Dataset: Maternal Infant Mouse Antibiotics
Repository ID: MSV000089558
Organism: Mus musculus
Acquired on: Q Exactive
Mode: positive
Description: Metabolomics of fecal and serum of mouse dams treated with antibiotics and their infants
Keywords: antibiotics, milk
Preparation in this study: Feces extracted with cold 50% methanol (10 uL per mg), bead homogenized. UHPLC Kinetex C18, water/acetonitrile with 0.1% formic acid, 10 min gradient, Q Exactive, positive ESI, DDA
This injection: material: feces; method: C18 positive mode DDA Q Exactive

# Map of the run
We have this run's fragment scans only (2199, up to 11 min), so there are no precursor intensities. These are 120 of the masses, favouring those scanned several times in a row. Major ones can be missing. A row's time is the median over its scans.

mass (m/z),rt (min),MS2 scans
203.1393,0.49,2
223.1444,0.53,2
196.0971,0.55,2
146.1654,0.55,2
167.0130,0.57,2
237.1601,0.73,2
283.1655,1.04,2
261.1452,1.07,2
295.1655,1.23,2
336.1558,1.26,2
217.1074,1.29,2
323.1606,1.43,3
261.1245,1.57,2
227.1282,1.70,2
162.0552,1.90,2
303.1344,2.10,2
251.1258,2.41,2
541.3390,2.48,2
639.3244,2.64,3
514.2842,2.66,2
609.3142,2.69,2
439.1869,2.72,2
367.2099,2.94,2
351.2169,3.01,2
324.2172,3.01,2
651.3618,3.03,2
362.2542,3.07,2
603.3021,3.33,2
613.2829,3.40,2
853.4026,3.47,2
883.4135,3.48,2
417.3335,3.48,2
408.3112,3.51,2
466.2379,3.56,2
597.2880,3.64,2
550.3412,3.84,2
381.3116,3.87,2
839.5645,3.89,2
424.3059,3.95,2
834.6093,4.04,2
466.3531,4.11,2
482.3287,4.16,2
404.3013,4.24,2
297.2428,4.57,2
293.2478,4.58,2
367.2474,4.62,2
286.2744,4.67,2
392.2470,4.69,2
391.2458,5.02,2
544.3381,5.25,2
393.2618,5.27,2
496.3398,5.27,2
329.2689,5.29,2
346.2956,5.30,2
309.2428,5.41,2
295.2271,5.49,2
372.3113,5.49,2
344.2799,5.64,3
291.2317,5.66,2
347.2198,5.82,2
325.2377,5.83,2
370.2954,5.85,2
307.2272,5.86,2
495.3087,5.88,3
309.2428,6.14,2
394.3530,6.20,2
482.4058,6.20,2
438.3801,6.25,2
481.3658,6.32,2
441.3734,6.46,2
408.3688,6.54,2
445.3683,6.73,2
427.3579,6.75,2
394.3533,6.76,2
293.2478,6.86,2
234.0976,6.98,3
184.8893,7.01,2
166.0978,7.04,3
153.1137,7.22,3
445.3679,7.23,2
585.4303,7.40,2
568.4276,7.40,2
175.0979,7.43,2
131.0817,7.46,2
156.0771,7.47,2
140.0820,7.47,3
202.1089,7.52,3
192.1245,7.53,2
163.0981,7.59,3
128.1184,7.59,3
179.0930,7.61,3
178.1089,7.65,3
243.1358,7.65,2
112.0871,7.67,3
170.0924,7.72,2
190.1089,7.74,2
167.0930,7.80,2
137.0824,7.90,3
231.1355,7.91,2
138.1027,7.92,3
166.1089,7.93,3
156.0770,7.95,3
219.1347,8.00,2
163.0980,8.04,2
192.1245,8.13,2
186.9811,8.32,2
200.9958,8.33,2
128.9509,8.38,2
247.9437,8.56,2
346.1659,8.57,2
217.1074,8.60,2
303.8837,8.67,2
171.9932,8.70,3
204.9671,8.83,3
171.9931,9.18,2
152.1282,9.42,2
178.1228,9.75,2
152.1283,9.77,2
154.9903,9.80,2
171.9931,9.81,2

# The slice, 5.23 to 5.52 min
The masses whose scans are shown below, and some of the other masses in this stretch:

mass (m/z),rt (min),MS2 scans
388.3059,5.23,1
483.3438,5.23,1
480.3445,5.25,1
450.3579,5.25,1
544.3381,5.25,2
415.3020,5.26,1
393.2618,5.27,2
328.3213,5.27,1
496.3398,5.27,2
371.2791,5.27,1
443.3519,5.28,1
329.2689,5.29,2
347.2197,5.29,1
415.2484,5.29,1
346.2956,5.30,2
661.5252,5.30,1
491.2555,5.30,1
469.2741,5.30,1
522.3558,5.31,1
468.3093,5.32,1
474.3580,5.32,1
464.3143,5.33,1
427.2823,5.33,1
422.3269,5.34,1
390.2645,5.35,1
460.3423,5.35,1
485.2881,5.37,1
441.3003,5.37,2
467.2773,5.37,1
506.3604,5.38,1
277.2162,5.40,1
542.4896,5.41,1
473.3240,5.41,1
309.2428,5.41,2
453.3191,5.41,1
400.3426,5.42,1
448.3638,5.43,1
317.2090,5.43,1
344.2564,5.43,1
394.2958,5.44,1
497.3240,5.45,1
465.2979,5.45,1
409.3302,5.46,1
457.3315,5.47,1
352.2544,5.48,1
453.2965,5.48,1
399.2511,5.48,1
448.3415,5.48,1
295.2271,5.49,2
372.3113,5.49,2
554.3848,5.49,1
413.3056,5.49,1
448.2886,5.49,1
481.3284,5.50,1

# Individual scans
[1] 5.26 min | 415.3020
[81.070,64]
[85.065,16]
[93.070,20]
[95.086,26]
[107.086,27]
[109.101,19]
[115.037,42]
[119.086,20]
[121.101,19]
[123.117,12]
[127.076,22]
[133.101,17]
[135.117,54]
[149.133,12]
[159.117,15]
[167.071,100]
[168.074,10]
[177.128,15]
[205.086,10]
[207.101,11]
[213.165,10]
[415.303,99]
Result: C21H44NaO6+; most likely C21H44O6 as [M+Na]+. No structure assigned. A better scan would help confirm this.
Peak formulas, by exact mass: 415.303: C21H44NaO6+ precursor; 213.165: C16H21+; 177.128: C12H17O+; 159.117: C12H15+; 149.133: C11H17+; 135.117: C10H15+; 133.101: C10H13+; 127.076: C7H11O2+; 123.117: C9H15+; 119.086: C9H11+; 115.037: C3H8NaO3+; 109.101: C8H13+; 107.086: C8H11+; 95.086: C7H11+; 93.070: C7H9+; 85.065: C5H9O+; 81.070: C6H9+

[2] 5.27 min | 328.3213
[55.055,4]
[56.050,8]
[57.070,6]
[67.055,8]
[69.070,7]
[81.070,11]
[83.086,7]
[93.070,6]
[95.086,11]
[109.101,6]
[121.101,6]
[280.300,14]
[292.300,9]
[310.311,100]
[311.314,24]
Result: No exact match. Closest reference: SPB 17:1;O2 ([M+H]+ 286.2741), shifted by +42.0470 (+C3H6). (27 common, 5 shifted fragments) Formula C20H41NO2, [M+H]+. Most simply C3H6 more (longer chain), position undetermined. The scaffold is a hypothesis.
Peak formulas, by exact mass: 310.311: C20H40NO+ loss of H2O; 292.300: C20H38N+ loss of 2 H2O; 280.300: C19H38N+ loss of CH4O2; 109.101: C8H13+; 95.086: C7H11+; 93.070: C7H9+; 83.086: C6H11+; 81.070: C6H9+; 69.070: C5H9+; 67.055: C5H7+; 57.070: C4H9+; 56.050: C3H6N+; 55.055: C4H7+

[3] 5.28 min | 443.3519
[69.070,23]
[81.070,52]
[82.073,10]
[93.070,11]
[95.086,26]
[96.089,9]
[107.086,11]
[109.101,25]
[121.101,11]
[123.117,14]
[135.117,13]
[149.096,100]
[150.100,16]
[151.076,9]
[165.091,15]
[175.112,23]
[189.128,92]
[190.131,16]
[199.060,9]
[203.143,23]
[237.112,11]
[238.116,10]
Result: The ion is C29H47O3+. Likely class: Prenol lipids.
Peak formulas, by exact mass: 203.143: C14H19O+; 189.128: C13H17O+; 175.112: C12H15O+; 165.091: C10H13O2+; 151.076: C9H11O2+; 149.096: C10H13O+; 135.117: C10H15+; 123.117: C9H15+; 109.101: C8H13+; 107.086: C8H11+; 95.086: C7H11+; 93.070: C7H9+; 81.070: C6H9+; 69.070: C5H9+

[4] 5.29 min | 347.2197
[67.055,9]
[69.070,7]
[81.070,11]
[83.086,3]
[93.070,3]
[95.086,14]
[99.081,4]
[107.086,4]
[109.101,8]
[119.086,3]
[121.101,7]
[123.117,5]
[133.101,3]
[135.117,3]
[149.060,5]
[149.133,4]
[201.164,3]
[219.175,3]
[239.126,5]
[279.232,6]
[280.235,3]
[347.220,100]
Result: C19H32NaO4+; most likely C19H32O4 as [M+Na]+. No structure assigned.
Peak formulas, by exact mass: 347.220: C19H32NaO4+ precursor; 279.232: C18H31O2+ loss of CHNaO2; 239.126: C11H20NaO4+ loss of C8H12; 219.175: C15H23O+ loss of C4H9NaO3; 201.164: C15H21+; 149.133: C11H17+ loss of C8H15NaO4; 149.060: C9H9O2+; 135.117: C10H15+; 133.101: C10H13+; 123.117: C9H15+; 119.086: C9H11+; 109.101: C8H13+; 107.086: C8H11+; 99.081: C6H11O+; 95.086: C7H11+; 93.070: C7H9+; 83.086: C6H11+; 81.070: C6H9+; 69.070: C5H9+; 67.055: C5H7+

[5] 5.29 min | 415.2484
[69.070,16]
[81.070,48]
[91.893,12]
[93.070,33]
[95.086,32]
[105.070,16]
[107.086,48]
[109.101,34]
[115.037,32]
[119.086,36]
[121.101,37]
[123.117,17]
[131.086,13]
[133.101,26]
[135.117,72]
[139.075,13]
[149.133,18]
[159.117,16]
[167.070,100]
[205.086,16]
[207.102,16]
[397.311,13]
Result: The ion is C25H35O5+. Likely class: Prenol lipids.
Peak formulas, by exact mass: 207.102: C12H15O3+; 205.086: C12H13O3+; 167.070: C9H11O3+; 159.117: C12H15+; 149.133: C11H17+; 139.075: C8H11O2+; 135.117: C10H15+; 133.101: C10H13+; 131.086: C10H11+; 123.117: C9H15+; 119.086: C9H11+; 109.101: C8H13+; 107.086: C8H11+; 105.070: C8H9+; 95.086: C7H11+; 93.070: C7H9+; 81.070: C6H9+; 69.070: C5H9+

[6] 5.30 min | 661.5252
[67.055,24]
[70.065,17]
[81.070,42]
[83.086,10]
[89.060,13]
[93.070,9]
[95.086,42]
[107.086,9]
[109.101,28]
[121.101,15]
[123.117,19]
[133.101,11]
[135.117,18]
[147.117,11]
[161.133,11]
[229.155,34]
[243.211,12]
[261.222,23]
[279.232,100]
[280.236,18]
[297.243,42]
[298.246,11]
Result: Small ions: 161.133 C12H17+, 147.117 C11H15+, 135.117 C10H15+, 133.101 C10H13+, 123.117 C9H15+, 109.101 C8H13+, 107.086 C8H11+, 95.086 C7H11+, 93.070 C7H9+, 89.060 C4H9O2+, 83.086 C6H11+, 81.070 C6H9+, 70.065 C4H8N+, 67.055 C5H7+. Formula: undetermined. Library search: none.

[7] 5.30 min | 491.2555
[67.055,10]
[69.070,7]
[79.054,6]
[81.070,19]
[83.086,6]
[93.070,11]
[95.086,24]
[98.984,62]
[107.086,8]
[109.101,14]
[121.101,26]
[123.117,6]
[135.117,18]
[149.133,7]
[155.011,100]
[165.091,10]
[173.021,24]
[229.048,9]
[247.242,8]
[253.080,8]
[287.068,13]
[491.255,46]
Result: C24H40N2NaO5S+; most likely C24H40N2O5S as [M+Na]+. No structure assigned. Another ion of the same compound would help confirm this.
Peak formulas, by exact mass: 491.255: C24H40N2NaO5S+ precursor; 287.068: C9H16N2NaO5S+; 247.242: C18H31+; 229.048: C11H10NaO4+; 173.021: C8H6NaO3+; 165.091: C10H13O2+; 149.133: C11H17+; 135.117: C10H15+; 123.117: C9H15+; 109.101: C8H13+; 107.086: C8H11+; 95.086: C7H11+; 93.070: C7H9+; 83.086: C6H11+; 81.070: C6H9+; 79.054: C6H7+; 69.070: C5H9+; 67.055: C5H7+

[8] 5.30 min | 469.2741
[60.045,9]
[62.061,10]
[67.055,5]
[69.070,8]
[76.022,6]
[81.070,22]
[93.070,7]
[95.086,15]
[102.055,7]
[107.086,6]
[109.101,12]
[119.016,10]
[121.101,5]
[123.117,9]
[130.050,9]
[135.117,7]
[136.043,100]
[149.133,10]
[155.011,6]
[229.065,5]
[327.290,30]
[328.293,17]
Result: Elutes with scan 7, and together they fit one molecule, C24H40N2O5S, as [M+Na]+ there and [M+H]+ here. The ion is then C24H41N2O5S+.
Peak formulas, by exact mass: 327.290: C20H39O3+ loss of C4H2N2O2S; 149.133: C11H17+; 136.043: C4H10NO2S+; 135.117: C10H15+; 130.050: C5H8NO3+; 123.117: C9H15+; 119.016: C4H7O2S+; 109.101: C8H13+; 107.086: C8H11+; 102.055: C4H8NO2+; 95.086: C7H11+; 93.070: C7H9+; 81.070: C6H9+; 76.022: C2H6NS+; 69.070: C5H9+; 67.055: C5H7+; 62.061: C2H8NO+; 60.045: C2H6NO+
Candidates for C24H40N2O5S [M+H]+, with the chance of each: COC(=O)C(CSCC=C(C)CCC=C(C)CCC=C(C)C)NC(=O)C(CO)NC(C)=O (in silico), p=0.17; other, p=0.83

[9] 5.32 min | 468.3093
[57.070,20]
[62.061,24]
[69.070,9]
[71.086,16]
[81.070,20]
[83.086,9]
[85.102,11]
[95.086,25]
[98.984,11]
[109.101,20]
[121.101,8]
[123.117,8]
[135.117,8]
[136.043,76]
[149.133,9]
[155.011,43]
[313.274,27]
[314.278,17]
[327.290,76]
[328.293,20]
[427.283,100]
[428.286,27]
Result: The ion is C22H47NO7P+. Likely class: Glycerophospholipids.
Peak formulas, by exact mass: 427.283: C20H44O7P+ loss of C2H3N; 327.290: C20H39O3+ loss of C2H8NO4P; 313.274: C19H37O3+ loss of C3H10NO4P; 155.011: C3H8O5P+; 149.133: C11H17+; 135.117: C10H15+; 123.117: C9H15+; 109.101: C8H13+; 98.984: H4O4P+; 95.086: C7H11+; 85.102: C6H13+; 83.086: C6H11+; 81.070: C6H9+; 71.086: C5H11+; 69.070: C5H9+; 62.061: C2H8NO+; 57.070: C4H9+

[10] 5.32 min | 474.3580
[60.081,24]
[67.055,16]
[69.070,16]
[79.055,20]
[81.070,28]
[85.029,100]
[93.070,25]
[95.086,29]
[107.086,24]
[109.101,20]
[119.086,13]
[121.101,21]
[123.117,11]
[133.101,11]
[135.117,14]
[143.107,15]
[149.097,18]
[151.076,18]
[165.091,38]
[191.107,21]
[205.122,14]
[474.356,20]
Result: The ion is C29H48NO4+. Likely class: Fatty Acyls.
Peak formulas, by exact mass: 474.356: C29H48NO4+ precursor; 205.122: C13H17O2+; 191.107: C12H15O2+; 165.091: C10H13O2+; 151.076: C9H11O2+; 149.097: C10H13O+; 143.107: C8H15O2+; 135.117: C10H15+; 133.101: C10H13+; 123.117: C9H15+; 119.086: C9H11+; 109.101: C8H13+; 107.086: C8H11+; 95.086: C7H11+; 93.070: C7H9+; 85.029: C4H5O2+; 81.070: C6H9+; 79.055: C6H7+; 69.070: C5H9+; 67.055: C5H7+; 60.081: C3H10N+

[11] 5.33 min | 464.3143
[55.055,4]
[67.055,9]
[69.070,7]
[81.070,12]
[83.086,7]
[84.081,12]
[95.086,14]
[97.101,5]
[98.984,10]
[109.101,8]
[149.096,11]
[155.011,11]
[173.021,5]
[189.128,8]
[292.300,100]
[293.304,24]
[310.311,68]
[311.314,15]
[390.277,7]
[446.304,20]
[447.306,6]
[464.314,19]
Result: C23H47NO6P+; most likely C23H46NO6P as [M+H]+. No structure assigned. Likely class: Glycerophospholipids.
Peak formulas, by exact mass: 464.314: C23H47NO6P+ precursor; 446.304: C23H45NO5P+ loss of H2O; 390.277: C20H41NO4P+ loss of C3H6O2; 310.311: C20H40NO+ loss of C3H7O5P; 292.300: C20H38N+ loss of C3H9O6P; 189.128: C13H17O+; 173.021: C3H10O6P+; 155.011: C3H8O5P+; 149.096: C10H13O+; 109.101: C8H13+; 98.984: H4O4P+; 97.101: C7H13+; 95.086: C7H11+; 84.081: C5H10N+; 83.086: C6H11+; 81.070: C6H9+; 69.070: C5H9+; 67.055: C5H7+; 55.055: C4H7+
Candidates for C23H46NO6P [M+H]+, with the chance of each: CCCCCC=CCC=CCCCCCCCCNCCOP(=O)(O)OCC(O)CO (in silico), p=0.13; other, p=0.87

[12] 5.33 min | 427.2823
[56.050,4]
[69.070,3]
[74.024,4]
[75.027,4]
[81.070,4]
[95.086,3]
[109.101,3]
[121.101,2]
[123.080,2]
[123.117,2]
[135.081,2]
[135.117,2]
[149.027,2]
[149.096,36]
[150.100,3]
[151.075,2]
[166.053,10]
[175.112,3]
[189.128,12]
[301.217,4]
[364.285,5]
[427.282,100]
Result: C25H40NaO4+; most likely C25H40O4 as [M+Na]+. No structure assigned. A better scan would help confirm this.
Peak formulas, by exact mass: 427.282: C25H40NaO4+ precursor; 301.217: C20H29O2+ loss of C5H11NaO2; 189.128: C13H17O+; 175.112: C12H15O+; 151.075: C9H11O2+; 149.096: C10H13O+; 135.117: C10H15+; 135.081: C9H11O+; 123.117: C9H15+; 123.080: C8H11O+; 109.101: C8H13+; 95.086: C7H11+; 81.070: C6H9+; 69.070: C5H9+

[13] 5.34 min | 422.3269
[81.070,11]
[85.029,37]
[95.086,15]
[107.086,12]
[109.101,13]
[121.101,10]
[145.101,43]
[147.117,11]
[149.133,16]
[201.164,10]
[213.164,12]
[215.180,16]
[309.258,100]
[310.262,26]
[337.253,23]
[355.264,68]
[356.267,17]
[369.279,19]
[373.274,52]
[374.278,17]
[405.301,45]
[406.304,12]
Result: Comes out with scan 12, and together they fit one molecule, C25H40O4, as [M+Na]+ there and [M+NH4]+ here. [M+NH4]+ of C25H40O4; probably methyl (3alpha)-3-hydroxy-12-oxocholan-24-oate, COC(=O)CCC(C)C1CCC2C3CCC4CC(O)CCC4(C)C3CC(=O)C12C or a near isomer. Likely class: Steroids and steroid derivatives.
Peak formulas, by exact mass: 405.301: C25H41O4+ loss of NH3; 373.274: C24H37O3+; 369.279: C25H37O2+ loss of 2 H2O + NH3; 355.264: C24H35O2+; 337.253: C24H33O+; 309.258: C23H33+; 215.180: C16H23+; 213.164: C16H21+; 201.164: C15H21+; 149.133: C11H17+; 147.117: C11H15+; 145.101: C11H13+; 109.101: C8H13+; 107.086: C8H11+; 95.086: C7H11+; 85.029: C4H5O2+; 81.070: C6H9+
Candidates for C25H40O4 [M+NH4]+, with the chance of each: methyl (3alpha)-3-hydroxy-12-oxocholan-24-oate, COC(=O)CCC(C)C1CCC2C3CCC4CC(O)CCC4(C)C3CC(=O)C12C, p=0.24; COC1CCC2(C)C(CCC3C2CC(=O)C2(C)C(C(C)CCC(=O)O)CCC32)C1, p=0.13; other, p=0.63

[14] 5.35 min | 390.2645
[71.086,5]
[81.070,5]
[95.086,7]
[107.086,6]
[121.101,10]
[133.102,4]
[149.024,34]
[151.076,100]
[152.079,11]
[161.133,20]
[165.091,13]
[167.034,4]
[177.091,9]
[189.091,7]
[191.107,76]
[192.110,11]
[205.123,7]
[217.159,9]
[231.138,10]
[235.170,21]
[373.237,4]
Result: The ion is C23H36NO4+. Likely class: Prenol lipids.
Peak formulas, by exact mass: 373.237: C23H33O4+ loss of NH3; 235.170: C15H23O2+ loss of C8H13NO2; 231.138: C15H19O2+ loss of C8H17NO2; 217.159: C15H21O+ loss of C8H15NO3; 205.123: C13H17O2+ loss of C10H19NO2; 191.107: C12H15O2+ loss of C11H21NO2; 189.091: C12H13O2+; 177.091: C11H13O2+; 167.034: C8H7O4+; 165.091: C10H13O2+; 161.133: C12H17+; 151.076: C9H11O2+; 149.024: C8H5O3+; 133.102: C10H13+; 107.086: C8H11+; 95.086: C7H11+; 81.070: C6H9+; 71.086: C5H11+

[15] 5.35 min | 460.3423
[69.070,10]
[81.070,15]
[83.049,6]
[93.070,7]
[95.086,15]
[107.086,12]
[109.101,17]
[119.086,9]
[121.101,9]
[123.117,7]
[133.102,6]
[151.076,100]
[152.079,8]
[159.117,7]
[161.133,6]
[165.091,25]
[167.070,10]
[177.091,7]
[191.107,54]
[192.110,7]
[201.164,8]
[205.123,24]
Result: The ion is C28H46NO4+. Likely class: Prenol lipids.
Peak formulas, by exact mass: 205.123: C13H17O2+; 201.164: C15H21+; 191.107: C12H15O2+; 177.091: C11H13O2+; 167.070: C9H11O3+; 165.091: C10H13O2+; 161.133: C12H17+; 159.117: C12H15+; 151.076: C9H11O2+; 133.102: C10H13+; 123.117: C9H15+; 119.086: C9H11+; 109.101: C8H13+; 107.086: C8H11+; 95.086: C7H11+; 93.070: C7H9+; 83.049: C5H7O+; 81.070: C6H9+; 69.070: C5H9+

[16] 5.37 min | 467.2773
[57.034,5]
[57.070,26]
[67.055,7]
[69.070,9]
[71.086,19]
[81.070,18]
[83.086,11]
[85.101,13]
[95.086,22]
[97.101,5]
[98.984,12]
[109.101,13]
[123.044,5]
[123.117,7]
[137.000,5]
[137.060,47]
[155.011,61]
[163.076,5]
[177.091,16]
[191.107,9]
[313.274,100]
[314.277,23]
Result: Ion formula probably C22H44O8P+.
Peak formulas, by exact mass: 313.274: C19H37O3+ loss of C3H7O5P; 191.107: C12H15O2+; 177.091: C11H13O2+; 163.076: C10H11O2+; 155.011: C3H8O5P+; 137.060: C8H9O2+; 137.000: C3H6O4P+; 123.117: C9H15+; 123.044: C7H7O2+; 109.101: C8H13+; 98.984: H4O4P+; 97.101: C7H13+; 95.086: C7H11+; 85.101: C6H13+; 83.086: C6H11+; 81.070: C6H9+; 71.086: C5H11+; 69.070: C5H9+; 67.055: C5H7+; 57.070: C4H9+; 57.034: C3H5O+

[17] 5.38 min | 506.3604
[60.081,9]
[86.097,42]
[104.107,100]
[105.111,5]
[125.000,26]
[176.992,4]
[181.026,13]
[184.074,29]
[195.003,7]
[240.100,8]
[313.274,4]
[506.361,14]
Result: C26H53NO6P+; most likely C26H52NO6P as [M+H]+. No structure assigned. Likely class: Glycerophospholipids.
Peak formulas, by exact mass: 506.361: C26H53NO6P+ precursor; 313.274: C19H37O3+ loss of C7H16NO3P; 240.100: C8H19NO5P+; 184.074: C5H15NO4P+; 181.026: C5H10O5P+; 125.000: C2H6O4P+; 104.107: C5H14NO+; 86.097: C5H12N+; 60.081: C3H10N+

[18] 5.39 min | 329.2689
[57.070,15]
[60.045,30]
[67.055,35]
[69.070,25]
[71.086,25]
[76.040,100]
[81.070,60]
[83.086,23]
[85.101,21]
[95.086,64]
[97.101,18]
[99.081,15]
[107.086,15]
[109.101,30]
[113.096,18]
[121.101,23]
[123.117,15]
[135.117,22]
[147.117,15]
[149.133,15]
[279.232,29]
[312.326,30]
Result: The ion is C19H37O4+. Likely class: Fatty Acyls.
Peak formulas, by exact mass: 279.232: C18H31O2+; 149.133: C11H17+; 147.117: C11H15+; 135.117: C10H15+; 123.117: C9H15+; 113.096: C7H13O+; 109.101: C8H13+; 107.086: C8H11+; 99.081: C6H11O+; 97.101: C7H13+; 95.086: C7H11+; 85.101: C6H13+; 83.086: C6H11+; 81.070: C6H9+; 71.086: C5H11+; 69.070: C5H9+; 67.055: C5H7+; 57.070: C4H9+

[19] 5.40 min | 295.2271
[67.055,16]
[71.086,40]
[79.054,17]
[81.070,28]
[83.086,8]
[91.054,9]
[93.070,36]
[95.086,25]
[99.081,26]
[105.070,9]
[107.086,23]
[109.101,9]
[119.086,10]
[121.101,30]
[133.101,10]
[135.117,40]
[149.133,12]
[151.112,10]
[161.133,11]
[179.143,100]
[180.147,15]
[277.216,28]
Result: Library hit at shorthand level: FA 18:3;O | C18H30O3 | [M+H]+. The places of the oxygens and of any double bond are not determined. Class: fatty acid.
Peak formulas, by exact mass: 277.216: C18H29O2+ loss of H2O; 179.143: C12H19O+ loss of C6H12O2; 161.133: C12H17+ loss of C6H14O3; 151.112: C10H15O+ loss of C8H16O2; 149.133: C11H17+ loss of C7H14O3; 135.117: C10H15+ loss of C8H16O3; 133.101: C10H13+ loss of C8H18O3; 119.086: C9H11+ loss of C9H20O3; 109.101: C8H13+ loss of C10H18O3; 107.086: C8H11+ loss of C10H20O3; 105.070: C8H9+ loss of C10H22O3; 99.081: C6H11O+ loss of C12H20O2; 95.086: C7H11+; 93.070: C7H9+; 91.054: C7H7+; 83.086: C6H11+; 81.070: C6H9+; 79.054: C6H7+; 71.086: C5H11+; 67.055: C5H7+

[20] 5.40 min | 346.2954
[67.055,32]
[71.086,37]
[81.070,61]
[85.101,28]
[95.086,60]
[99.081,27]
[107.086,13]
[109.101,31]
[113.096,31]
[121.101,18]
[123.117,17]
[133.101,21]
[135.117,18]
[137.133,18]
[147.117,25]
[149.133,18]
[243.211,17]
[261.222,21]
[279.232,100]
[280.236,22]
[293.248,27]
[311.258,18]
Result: Tentatively the lipid FA 19:1;O2 (C19H36O4, [M+NH4]+).
Peak formulas, by exact mass: 311.258: C19H35O3+ loss of H2O + NH3; 293.248: C19H33O2+ loss of 2 H2O + NH3; 279.232: C18H31O2+; 261.222: C18H29O+; 243.211: C18H27+; 149.133: C11H17+; 147.117: C11H15+; 137.133: C10H17+; 135.117: C10H15+; 133.101: C10H13+; 123.117: C9H15+; 113.096: C7H13O+; 109.101: C8H13+; 107.086: C8H11+; 99.081: C6H11O+; 95.086: C7H11+; 85.101: C6H13+; 81.070: C6H9+; 71.086: C5H11+; 67.055: C5H7+

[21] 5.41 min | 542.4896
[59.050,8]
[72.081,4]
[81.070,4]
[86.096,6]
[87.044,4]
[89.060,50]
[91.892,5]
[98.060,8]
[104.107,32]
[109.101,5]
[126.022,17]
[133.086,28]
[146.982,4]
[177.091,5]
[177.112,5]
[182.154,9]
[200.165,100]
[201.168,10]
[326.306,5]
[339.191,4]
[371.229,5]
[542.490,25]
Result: Small ions: 133.086 C6H13O3+, 104.107 C5H14NO+, 98.060 C5H8NO+, 89.060 C4H9O2+, 86.096 C5H12N+, 59.050 C3H7O+. Formula: undetermined. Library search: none.

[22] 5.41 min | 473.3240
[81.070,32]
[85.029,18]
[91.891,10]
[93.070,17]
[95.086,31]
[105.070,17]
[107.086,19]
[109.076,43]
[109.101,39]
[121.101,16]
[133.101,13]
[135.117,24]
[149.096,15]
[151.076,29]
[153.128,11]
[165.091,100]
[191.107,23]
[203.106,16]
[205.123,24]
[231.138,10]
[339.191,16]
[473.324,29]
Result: C27H46NaO5+; most likely C27H46O5 as [M+Na]+. No structure assigned. A better scan would help confirm this.
Peak formulas, by exact mass: 473.324: C27H46NaO5+ precursor; 231.138: C15H19O2+; 205.123: C13H17O2+; 203.106: C13H15O2+; 191.107: C12H15O2+; 165.091: C10H13O2+; 153.128: C10H17O+; 151.076: C9H11O2+; 149.096: C10H13O+; 135.117: C10H15+; 133.101: C10H13+; 109.101: C8H13+; 107.086: C8H11+; 105.070: C8H9+; 95.086: C7H11+; 93.070: C7H9+; 85.029: C4H5O2+; 81.070: C6H9+

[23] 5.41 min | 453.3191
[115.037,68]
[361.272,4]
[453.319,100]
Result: C24H46NaO6+; most likely C24H46O6 as [M+Na]+. No structure assigned.
Peak formulas, by exact mass: 453.319: C24H46NaO6+ precursor; 361.272: C21H38NaO3+ loss of C3H8O3; 115.037: C3H8NaO3+

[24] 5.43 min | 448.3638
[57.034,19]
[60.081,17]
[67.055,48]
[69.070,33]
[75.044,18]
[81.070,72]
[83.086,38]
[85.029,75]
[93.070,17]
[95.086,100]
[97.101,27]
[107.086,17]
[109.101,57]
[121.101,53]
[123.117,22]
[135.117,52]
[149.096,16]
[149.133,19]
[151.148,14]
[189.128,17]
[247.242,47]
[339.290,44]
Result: Elutes with scan 23, and the two masses fit one molecule, C24H46O6, as [M+Na]+ there and [M+NH4]+ here. So this ion is probably C24H50NO6+.
Peak formulas, by exact mass: 339.290: C21H39O3+; 189.128: C13H17O+; 151.148: C11H19+; 149.133: C11H17+; 149.096: C10H13O+; 135.117: C10H15+; 123.117: C9H15+; 109.101: C8H13+; 107.086: C8H11+; 97.101: C7H13+; 95.086: C7H11+; 93.070: C7H9+; 85.029: C4H5O2+; 83.086: C6H11+; 81.070: C6H9+; 75.044: C3H7O2+; 69.070: C5H9+; 67.055: C5H7+; 57.034: C3H5O+

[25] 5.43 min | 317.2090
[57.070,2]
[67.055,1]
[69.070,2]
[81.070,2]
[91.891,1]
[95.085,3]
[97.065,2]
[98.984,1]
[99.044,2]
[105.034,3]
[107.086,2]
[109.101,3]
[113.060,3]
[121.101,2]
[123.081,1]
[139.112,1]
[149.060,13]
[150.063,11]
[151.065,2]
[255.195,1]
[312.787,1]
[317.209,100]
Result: Comes out with scan 19, and together they fit one molecule, C18H30O3, as [M+H]+ there and [M+Na]+ here. The ion is then C18H30NaO3+.
Peak formulas, by exact mass: 317.209: C18H30NaO3+ precursor; 255.195: C15H27O3+ loss of C3H3Na; 149.060: C9H9O2+; 139.112: C9H15O+ loss of C9H15NaO2; 123.081: C8H11O+ loss of C10H19NaO2; 113.060: C6H9O2+; 109.101: C8H13+; 107.086: C8H11+; 105.034: C7H5O+; 99.044: C5H7O2+; 97.065: C6H9O+; 95.085: C7H11+; 81.070: C6H9+; 69.070: C5H9+; 67.055: C5H7+; 57.070: C4H9+

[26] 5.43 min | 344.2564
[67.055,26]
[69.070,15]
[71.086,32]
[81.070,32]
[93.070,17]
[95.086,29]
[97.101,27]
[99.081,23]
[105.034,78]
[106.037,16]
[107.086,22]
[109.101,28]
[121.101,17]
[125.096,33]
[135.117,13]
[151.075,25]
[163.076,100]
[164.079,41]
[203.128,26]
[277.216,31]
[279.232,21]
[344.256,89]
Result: Tentatively the lipid NAE 18:3 (C20H35NO2, [M+Na]+). Another ion of the same compound would help confirm this.
Peak formulas, by exact mass: 344.256: C20H35NNaO2+ precursor; 279.232: C18H31O2+ loss of C2H4NNa; 277.216: C18H29O2+ loss of C2H6NNa; 163.076: C10H11O2+; 151.075: C9H11O2+ loss of C11H24NNa; 135.117: C10H15+; 125.096: C8H13O+; 109.101: C8H13+; 107.086: C8H11+; 105.034: C7H5O+; 99.081: C6H11O+; 97.101: C7H13+; 95.086: C7H11+; 93.070: C7H9+; 81.070: C6H9+; 71.086: C5H11+; 69.070: C5H9+; 67.055: C5H7+

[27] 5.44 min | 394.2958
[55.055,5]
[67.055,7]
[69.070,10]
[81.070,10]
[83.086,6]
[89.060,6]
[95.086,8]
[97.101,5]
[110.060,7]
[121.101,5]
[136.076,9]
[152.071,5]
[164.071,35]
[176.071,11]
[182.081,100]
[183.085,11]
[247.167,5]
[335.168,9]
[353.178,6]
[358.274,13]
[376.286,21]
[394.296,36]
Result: The ion is C23H40NO4+.
Peak formulas, by exact mass: 394.296: C23H40NO4+ precursor; 376.286: C23H38NO3+ loss of H2O; 358.274: C23H36NO2+ loss of 2 H2O; 182.081: C9H12NO3+; 176.071: C10H10NO2+; 164.071: C9H10NO2+; 152.071: C8H10NO2+; 136.076: C8H10NO+; 110.060: C6H8NO+; 97.101: C7H13+; 95.086: C7H11+; 83.086: C6H11+; 81.070: C6H9+; 69.070: C5H9+; 67.055: C5H7+; 55.055: C4H7+

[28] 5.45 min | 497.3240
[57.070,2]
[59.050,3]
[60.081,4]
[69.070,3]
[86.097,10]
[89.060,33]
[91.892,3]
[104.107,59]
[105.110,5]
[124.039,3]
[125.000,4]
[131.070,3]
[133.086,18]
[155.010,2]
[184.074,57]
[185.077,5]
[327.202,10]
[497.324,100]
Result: Small ions: 133.086 C6H13O3+, 131.070 C6H11O3+, 104.107 C5H14NO+, 89.060 C4H9O2+, 86.097 C5H12N+, 60.081 C3H10N+. Formula: undetermined. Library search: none.

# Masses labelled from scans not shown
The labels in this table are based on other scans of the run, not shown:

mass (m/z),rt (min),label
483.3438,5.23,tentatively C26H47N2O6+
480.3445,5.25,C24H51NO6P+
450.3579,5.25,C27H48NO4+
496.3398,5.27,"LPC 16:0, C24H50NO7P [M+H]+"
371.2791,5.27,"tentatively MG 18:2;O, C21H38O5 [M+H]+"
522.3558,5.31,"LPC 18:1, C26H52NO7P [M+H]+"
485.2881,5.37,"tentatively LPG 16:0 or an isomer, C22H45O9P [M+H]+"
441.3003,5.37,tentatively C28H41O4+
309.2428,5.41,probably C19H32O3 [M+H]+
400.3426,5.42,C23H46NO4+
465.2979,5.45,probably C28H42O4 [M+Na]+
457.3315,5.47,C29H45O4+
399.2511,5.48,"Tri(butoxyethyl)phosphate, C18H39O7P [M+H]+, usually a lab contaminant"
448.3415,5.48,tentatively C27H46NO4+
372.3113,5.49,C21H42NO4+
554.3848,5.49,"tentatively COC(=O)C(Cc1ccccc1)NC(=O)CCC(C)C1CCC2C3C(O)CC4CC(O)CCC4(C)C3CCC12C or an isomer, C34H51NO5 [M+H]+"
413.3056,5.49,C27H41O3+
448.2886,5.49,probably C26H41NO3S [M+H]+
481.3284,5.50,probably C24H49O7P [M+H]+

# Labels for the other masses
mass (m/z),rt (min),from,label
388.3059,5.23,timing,probably [M+NH4]+ of the molecule that gives 371.2791 (tentatively MG 18:2;O)
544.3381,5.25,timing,probably [M+Na]+ of the molecule that gives 522.3558 (LPC 18:1)
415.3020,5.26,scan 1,probably C21H44O6 [M+Na]+
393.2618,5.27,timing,probably [M+Na]+ of the molecule that gives 371.2791 (tentatively MG 18:2;O)
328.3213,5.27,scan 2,probably C20H41NO2 [M+H]+
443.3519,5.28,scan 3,C29H47O3+
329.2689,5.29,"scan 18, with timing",probably [M+H]+ of the molecule that gives 346.2956 (tentatively FA 19:1;O2)
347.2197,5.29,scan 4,probably C19H32O4 [M+Na]+
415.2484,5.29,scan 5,C25H35O5+
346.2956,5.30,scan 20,"tentatively FA 19:1;O2, C19H36O4 [M+NH4]+"
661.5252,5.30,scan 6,no label
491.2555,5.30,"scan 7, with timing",probably [M+Na]+ of the molecule that gives 469.2741 (C24H40N2O5S)
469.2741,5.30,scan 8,probably C24H40N2O5S [M+H]+
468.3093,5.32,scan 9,C22H47NO7P+
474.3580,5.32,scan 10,C29H48NO4+
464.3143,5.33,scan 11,probably C23H46NO6P [M+H]+
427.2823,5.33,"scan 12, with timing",probably [M+Na]+ of the molecule that gives 422.3269 (C25H40O4)
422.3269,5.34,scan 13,"likely methyl (3alpha)-3-hydroxy-12-oxocholan-24-oate or an isomer, C25H40O4 [M+NH4]+"
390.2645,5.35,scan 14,C23H36NO4+
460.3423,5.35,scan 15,C28H46NO4+
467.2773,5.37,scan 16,tentatively C22H44O8P+
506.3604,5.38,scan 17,probably C26H52NO6P [M+H]+
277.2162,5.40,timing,probably [M+H-H2O]+ of the molecule that gives 295.2271 (putatively FA 18:3;O)
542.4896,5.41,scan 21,no label
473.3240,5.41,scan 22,probably C27H46O5 [M+Na]+
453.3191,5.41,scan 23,probably C24H46O6 [M+Na]+
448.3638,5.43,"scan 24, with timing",probably [M+NH4]+ of the molecule that gives 453.3191 (C24H46O6)
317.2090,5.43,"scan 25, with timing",probably [M+Na]+ of the molecule that gives 295.2271 (putatively FA 18:3;O)
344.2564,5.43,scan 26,"tentatively NAE 18:3, C20H35NO2 [M+Na]+"
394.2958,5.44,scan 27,C23H40NO4+
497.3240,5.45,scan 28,no label
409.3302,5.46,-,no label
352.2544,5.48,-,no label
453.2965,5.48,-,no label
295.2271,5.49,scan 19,"putatively FA 18:3;O, C18H30O3 [M+H]+"

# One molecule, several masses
- At 5.27 min, 3 masses probably come from one molecule, tentatively MG 18:2;O (C21H38O5): 371.2791 [M+H]+, 393.2618 [M+Na]+ and 388.3059 [M+NH4]+.
- At 5.30 min, 2 masses probably come from one molecule, tentatively FA 19:1;O2 (C19H36O4): 346.2956 [M+NH4]+ and 329.2689 [M+H]+.
- At 5.30 min, 2 masses probably come from one molecule, C24H40N2O5S: 469.2741 [M+H]+ and 491.2555 [M+Na]+.
- At 5.31 min, 2 masses probably come from one molecule, LPC 18:1 (C26H52NO7P): 522.3558 [M+H]+ and 544.3381 [M+Na]+.
- At 5.34 min, 2 masses probably come from one molecule, likely methyl (3alpha)-3-hydroxy-12-oxocholan-24-oate or an isomer (C25H40O4): 422.3269 [M+NH4]+ and 427.2823 [M+Na]+.
- At 5.41 min, 2 masses probably come from one molecule, C24H46O6: 453.3191 [M+Na]+ and 448.3638 [M+NH4]+.
- At 5.49 min, 3 masses probably come from one molecule, putatively FA 18:3;O (C18H30O3): 295.2271 [M+H]+, 317.2090 [M+Na]+ and 277.2162 [M+H-H2O]+.